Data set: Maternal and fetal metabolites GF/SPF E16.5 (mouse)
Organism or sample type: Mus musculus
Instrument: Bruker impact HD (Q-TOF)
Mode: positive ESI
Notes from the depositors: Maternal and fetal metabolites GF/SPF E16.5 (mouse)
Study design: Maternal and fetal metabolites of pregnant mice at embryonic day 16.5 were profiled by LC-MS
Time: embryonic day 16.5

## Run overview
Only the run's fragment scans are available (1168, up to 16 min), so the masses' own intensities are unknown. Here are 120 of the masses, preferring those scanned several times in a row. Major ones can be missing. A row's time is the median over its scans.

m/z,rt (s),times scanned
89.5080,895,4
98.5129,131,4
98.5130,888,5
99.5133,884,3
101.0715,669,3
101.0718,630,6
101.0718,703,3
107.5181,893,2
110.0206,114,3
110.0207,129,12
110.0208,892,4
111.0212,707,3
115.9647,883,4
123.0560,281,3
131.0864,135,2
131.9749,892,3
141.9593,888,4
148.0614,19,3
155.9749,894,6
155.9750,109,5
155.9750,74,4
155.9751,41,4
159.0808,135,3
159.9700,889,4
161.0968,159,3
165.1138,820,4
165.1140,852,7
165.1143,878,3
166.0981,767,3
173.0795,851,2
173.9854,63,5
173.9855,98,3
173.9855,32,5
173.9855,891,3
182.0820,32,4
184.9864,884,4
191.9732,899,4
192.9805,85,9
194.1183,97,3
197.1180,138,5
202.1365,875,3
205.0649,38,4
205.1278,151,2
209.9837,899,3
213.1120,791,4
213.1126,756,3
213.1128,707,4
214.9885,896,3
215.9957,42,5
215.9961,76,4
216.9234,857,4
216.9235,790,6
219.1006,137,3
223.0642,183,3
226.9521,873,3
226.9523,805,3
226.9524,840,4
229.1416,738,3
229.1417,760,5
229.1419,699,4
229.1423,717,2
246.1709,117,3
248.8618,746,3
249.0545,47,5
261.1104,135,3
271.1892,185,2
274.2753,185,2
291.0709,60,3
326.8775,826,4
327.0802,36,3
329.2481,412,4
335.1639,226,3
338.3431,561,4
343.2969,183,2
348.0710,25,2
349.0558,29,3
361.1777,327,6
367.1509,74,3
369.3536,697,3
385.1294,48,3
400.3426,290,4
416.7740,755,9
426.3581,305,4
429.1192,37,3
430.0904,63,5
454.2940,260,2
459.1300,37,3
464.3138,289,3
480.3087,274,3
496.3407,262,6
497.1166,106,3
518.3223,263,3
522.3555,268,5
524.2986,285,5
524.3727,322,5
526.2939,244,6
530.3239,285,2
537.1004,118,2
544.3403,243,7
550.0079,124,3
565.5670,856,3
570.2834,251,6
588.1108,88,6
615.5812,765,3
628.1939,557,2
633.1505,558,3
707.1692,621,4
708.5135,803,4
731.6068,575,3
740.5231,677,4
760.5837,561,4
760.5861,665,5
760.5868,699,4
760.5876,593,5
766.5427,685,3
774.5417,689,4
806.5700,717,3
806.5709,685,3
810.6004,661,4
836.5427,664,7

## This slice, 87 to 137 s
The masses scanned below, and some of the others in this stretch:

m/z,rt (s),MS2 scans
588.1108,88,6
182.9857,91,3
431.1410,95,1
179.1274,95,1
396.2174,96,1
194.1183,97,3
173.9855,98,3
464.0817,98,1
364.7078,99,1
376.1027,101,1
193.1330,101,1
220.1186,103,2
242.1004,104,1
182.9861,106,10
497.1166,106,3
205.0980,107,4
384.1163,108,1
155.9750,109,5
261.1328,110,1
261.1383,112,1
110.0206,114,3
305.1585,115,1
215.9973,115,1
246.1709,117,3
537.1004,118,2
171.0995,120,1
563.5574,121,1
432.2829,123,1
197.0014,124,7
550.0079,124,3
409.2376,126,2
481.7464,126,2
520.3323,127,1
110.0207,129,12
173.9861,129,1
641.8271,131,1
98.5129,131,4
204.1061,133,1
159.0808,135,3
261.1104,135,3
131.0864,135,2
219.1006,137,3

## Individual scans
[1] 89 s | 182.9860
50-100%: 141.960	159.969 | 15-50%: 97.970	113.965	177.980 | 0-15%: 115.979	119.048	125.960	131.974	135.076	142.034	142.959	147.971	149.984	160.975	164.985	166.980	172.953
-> Likely inorganic or metal-containing ion. Confidence 0.80.

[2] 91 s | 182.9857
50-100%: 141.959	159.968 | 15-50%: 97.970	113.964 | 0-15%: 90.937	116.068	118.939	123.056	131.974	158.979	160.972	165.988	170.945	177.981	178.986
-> Likely inorganic or metal-containing ion. Confidence 0.80.

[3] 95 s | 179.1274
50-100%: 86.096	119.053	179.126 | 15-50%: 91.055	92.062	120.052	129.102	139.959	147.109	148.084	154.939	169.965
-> Mass differences fit CH5N to 148.084.

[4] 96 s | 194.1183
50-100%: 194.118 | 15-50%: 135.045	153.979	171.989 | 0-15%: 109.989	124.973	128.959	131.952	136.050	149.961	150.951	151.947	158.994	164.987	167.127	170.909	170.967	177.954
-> Ion formula probably C11H16NO2+. This scan alone may not settle the call.

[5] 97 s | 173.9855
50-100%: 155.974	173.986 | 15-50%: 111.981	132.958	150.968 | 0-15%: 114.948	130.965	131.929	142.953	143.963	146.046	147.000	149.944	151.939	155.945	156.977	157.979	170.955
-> Likely inorganic or metal-containing ion. Confidence 0.80.

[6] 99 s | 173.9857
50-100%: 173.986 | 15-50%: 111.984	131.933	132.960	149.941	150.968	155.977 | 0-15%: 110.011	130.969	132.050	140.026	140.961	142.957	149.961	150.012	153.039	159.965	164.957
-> Likely inorganic or metal-containing ion. This scan alone may not settle the call. Confidence 0.77.

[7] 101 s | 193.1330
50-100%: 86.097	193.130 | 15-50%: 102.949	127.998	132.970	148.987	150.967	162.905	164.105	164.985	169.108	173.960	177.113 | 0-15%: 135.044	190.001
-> C11H17N2O+; most likely C11H16N2O as [M+H]+. No structure assigned.

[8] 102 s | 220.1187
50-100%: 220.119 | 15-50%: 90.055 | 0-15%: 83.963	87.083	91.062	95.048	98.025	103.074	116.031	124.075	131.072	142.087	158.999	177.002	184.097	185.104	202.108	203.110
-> Tentative: pantothenic acid (C9H17NO5, [M+H]+), CC(C)(CO)C(O)C(=O)NCCC(=O)O, or a close isomer. Class: Organooxygen compounds.
Peaks:
90.055 = C3H8NO2+
95.048 = C6H7O+
103.074 = C5H11O2+
124.075 = C7H10NO+
184.097 = C9H14NO3+ (2 H2O lost)
202.108 = C9H16NO4+ (H2O lost)
220.119 = precursor

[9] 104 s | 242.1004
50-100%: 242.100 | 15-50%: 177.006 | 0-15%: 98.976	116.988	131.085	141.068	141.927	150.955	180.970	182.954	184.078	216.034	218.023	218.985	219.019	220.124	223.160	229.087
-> Comes out with scan 8, and the two masses fit one molecule, C9H17NO5, as [M+H]+ there and [M+Na]+ here. The ion is then C9H17NNaO5+.

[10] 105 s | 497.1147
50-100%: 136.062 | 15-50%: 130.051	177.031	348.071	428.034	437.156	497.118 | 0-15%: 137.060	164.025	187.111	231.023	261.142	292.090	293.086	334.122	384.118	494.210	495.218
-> Ion formula probably C18H22N6O9P+. This scan alone may not settle the call. Confidence 0.73.
Peaks:
136.062 = C5H6N5+
137.060 = C8H9O2+
497.118 = precursor
Candidates for C18H21N6O9P [M+H]+, with the chance of each:
2-Amino-3-hydroxy-4-methylbenzoyl-AMP, Cc1ccc(C(=O)OP(=O)(O)OCC2OC(n3cnc4c(N)ncnc43)C(O)C2O)c(N)c1O 29%
Cc1ncc(COP(=O)(O)OC2C(CO)OC(n3cnc4c(N)ncnc43)C2O)c(C=O)c1O 5%
other 66%

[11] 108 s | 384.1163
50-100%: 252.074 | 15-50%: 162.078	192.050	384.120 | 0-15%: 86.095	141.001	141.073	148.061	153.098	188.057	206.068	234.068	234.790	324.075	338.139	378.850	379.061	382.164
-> Tentatively S-N6-succinyladenosine, O=C(O)CC(Nc1ncnc2c1ncn2C1OC(CO)C(O)C1O)C(=O)O (C14H17N5O8, [M+H]+). Confidence 0.52. Class: Purine nucleosides.
Peaks:
86.095 = C5H12N+
148.061 = C6H6N5+
162.078 = C9H10N2O+•
188.057 = C8H6N5O+
206.068 = C8H8N5O2+
Candidates for C14H17N5O8 [M+H]+, with the chance of each:
S-N6-succinyladenosine, O=C(O)CC(Nc1ncnc2c1ncn2C1OC(CO)C(O)C1O)C(=O)O 52%
other 48%

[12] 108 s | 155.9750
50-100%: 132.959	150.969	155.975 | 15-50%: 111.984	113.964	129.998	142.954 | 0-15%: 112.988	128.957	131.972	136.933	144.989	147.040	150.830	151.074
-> Likely inorganic or metal-containing ion. Confidence 0.80.

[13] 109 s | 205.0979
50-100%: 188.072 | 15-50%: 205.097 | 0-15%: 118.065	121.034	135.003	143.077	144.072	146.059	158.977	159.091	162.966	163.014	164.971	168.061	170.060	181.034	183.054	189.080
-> Ion formula C11H13N2O2+; adduct and structure open. This scan alone may not settle the call.

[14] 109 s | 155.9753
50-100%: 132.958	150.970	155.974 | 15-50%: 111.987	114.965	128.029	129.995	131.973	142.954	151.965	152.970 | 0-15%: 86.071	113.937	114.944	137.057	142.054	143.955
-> Likely inorganic or metal-containing ion. Confidence 0.80.

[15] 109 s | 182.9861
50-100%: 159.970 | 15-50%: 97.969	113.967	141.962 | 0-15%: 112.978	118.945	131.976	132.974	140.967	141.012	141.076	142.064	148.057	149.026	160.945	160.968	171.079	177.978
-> Likely inorganic or metal-containing ion. Confidence 0.80.

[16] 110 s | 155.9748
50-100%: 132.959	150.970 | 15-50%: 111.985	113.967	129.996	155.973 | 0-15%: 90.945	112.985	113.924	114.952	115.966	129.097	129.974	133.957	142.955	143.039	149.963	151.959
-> Likely inorganic or metal-containing ion. Confidence 0.80.

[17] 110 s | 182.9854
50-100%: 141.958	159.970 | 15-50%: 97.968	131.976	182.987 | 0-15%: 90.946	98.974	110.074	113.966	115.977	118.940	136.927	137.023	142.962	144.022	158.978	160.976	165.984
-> Likely inorganic or metal-containing ion. Confidence 0.80.

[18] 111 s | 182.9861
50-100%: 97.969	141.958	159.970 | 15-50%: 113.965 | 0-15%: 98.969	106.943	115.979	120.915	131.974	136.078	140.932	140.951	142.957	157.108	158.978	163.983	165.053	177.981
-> Likely inorganic or metal-containing ion. Confidence 0.80.

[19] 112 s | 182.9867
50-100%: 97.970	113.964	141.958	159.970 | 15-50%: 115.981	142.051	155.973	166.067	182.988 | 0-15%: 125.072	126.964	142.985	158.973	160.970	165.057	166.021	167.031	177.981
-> Likely inorganic or metal-containing ion. Confidence 0.80.

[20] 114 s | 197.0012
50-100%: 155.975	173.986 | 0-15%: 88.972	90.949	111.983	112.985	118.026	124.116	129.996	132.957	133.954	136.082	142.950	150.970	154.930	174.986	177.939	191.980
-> Likely inorganic or metal-containing ion. Confidence 0.80.

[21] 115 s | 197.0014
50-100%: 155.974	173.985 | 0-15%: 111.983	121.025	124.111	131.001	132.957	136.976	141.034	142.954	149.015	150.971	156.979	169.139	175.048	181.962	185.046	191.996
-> Likely inorganic or metal-containing ion. Confidence 0.80.

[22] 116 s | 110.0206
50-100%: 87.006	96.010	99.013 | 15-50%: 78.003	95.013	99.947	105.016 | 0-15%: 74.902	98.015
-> Not annotated.

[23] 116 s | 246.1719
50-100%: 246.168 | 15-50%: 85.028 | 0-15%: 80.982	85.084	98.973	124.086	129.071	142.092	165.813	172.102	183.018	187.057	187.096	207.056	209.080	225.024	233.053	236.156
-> Ion formula probably C12H24NO4+. This scan alone may not settle the call.

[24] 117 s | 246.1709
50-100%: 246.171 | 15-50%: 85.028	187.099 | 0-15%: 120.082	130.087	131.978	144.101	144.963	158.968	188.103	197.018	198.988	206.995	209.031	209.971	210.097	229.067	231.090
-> Ion formula probably C12H24NO4+.

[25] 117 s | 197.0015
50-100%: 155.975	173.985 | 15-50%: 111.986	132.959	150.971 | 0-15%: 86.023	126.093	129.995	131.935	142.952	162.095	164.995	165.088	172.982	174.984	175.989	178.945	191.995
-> Likely inorganic or metal-containing ion. Confidence 0.80.

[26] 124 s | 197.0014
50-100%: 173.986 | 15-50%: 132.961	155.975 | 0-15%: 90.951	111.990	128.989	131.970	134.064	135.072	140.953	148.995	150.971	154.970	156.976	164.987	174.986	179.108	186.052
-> Likely inorganic or metal-containing ion. Confidence 0.80.

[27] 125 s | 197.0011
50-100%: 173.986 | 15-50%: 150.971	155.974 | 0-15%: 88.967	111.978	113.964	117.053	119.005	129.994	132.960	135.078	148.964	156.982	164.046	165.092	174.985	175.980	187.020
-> Likely inorganic or metal-containing ion. Confidence 0.80.

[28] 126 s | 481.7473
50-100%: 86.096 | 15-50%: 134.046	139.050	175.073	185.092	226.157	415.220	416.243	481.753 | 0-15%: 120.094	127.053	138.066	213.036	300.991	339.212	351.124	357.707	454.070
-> Unassigned.

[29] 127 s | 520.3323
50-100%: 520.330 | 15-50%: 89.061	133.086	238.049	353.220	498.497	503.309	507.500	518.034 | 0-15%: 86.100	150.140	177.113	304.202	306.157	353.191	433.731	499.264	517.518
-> Ion formula probably C22H50NO12+.

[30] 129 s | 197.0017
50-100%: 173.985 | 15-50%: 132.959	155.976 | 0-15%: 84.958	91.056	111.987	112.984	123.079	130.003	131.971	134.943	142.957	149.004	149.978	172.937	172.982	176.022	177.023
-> Likely inorganic or metal-containing ion. This scan alone may not settle the call. Confidence 0.76.

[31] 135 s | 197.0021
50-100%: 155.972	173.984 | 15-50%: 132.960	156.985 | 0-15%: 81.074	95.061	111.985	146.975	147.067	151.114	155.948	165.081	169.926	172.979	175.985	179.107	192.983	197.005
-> Likely inorganic or metal-containing ion. Confidence 0.80.

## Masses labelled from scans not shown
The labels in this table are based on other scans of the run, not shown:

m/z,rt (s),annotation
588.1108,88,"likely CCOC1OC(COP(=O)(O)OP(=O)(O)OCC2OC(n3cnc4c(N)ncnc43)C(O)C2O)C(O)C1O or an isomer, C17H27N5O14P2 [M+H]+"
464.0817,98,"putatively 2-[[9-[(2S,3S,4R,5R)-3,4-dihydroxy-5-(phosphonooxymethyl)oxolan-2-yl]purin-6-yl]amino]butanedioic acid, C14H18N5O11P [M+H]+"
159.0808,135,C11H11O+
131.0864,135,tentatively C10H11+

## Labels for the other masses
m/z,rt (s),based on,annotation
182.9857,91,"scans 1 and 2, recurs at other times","probably an inorganic or metal-containing ion (perhaps background, or a peak's tail)"
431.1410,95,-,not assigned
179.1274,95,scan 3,not assigned
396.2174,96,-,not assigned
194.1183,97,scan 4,tentatively C11H16NO2+
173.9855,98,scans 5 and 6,probably an inorganic or metal-containing ion
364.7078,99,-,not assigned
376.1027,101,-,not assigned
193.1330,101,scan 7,probably C11H16N2O [M+H]+
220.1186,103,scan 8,"tentatively pantothenic acid or an isomer, C9H17NO5 [M+H]+"
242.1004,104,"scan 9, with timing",probably [M+Na]+ of the molecule that gives 220.1186 (tentatively pantothenic acid or an isomer)
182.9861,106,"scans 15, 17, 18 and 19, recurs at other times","probably an inorganic or metal-containing ion (perhaps background, or a peak's tail)"
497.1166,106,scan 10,tentatively C18H22N6O9P+
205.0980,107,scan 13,probably C11H13N2O2+
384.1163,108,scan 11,"tentatively S-N6-succinyladenosine, C14H17N5O8 [M+H]+"
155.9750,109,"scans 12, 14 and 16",probably an inorganic or metal-containing ion
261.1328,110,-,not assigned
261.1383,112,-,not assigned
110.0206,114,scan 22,not assigned
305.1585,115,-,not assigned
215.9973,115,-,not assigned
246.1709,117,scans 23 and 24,tentatively C12H24NO4+
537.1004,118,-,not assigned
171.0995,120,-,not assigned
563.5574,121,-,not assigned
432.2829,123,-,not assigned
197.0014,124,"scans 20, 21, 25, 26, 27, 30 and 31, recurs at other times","probably an inorganic or metal-containing ion (perhaps background, or a peak's tail)"
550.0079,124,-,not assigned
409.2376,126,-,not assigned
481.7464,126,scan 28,not assigned
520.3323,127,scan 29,tentatively C22H50NO12+
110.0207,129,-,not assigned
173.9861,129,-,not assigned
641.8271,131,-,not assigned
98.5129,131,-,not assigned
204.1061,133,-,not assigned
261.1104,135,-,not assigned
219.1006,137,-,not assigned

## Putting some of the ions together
- At 103 s, 2 masses probably come from one molecule, tentatively pantothenic acid or an isomer (C9H17NO5): 220.1186 [M+H]+ and 242.1004 [M+Na]+.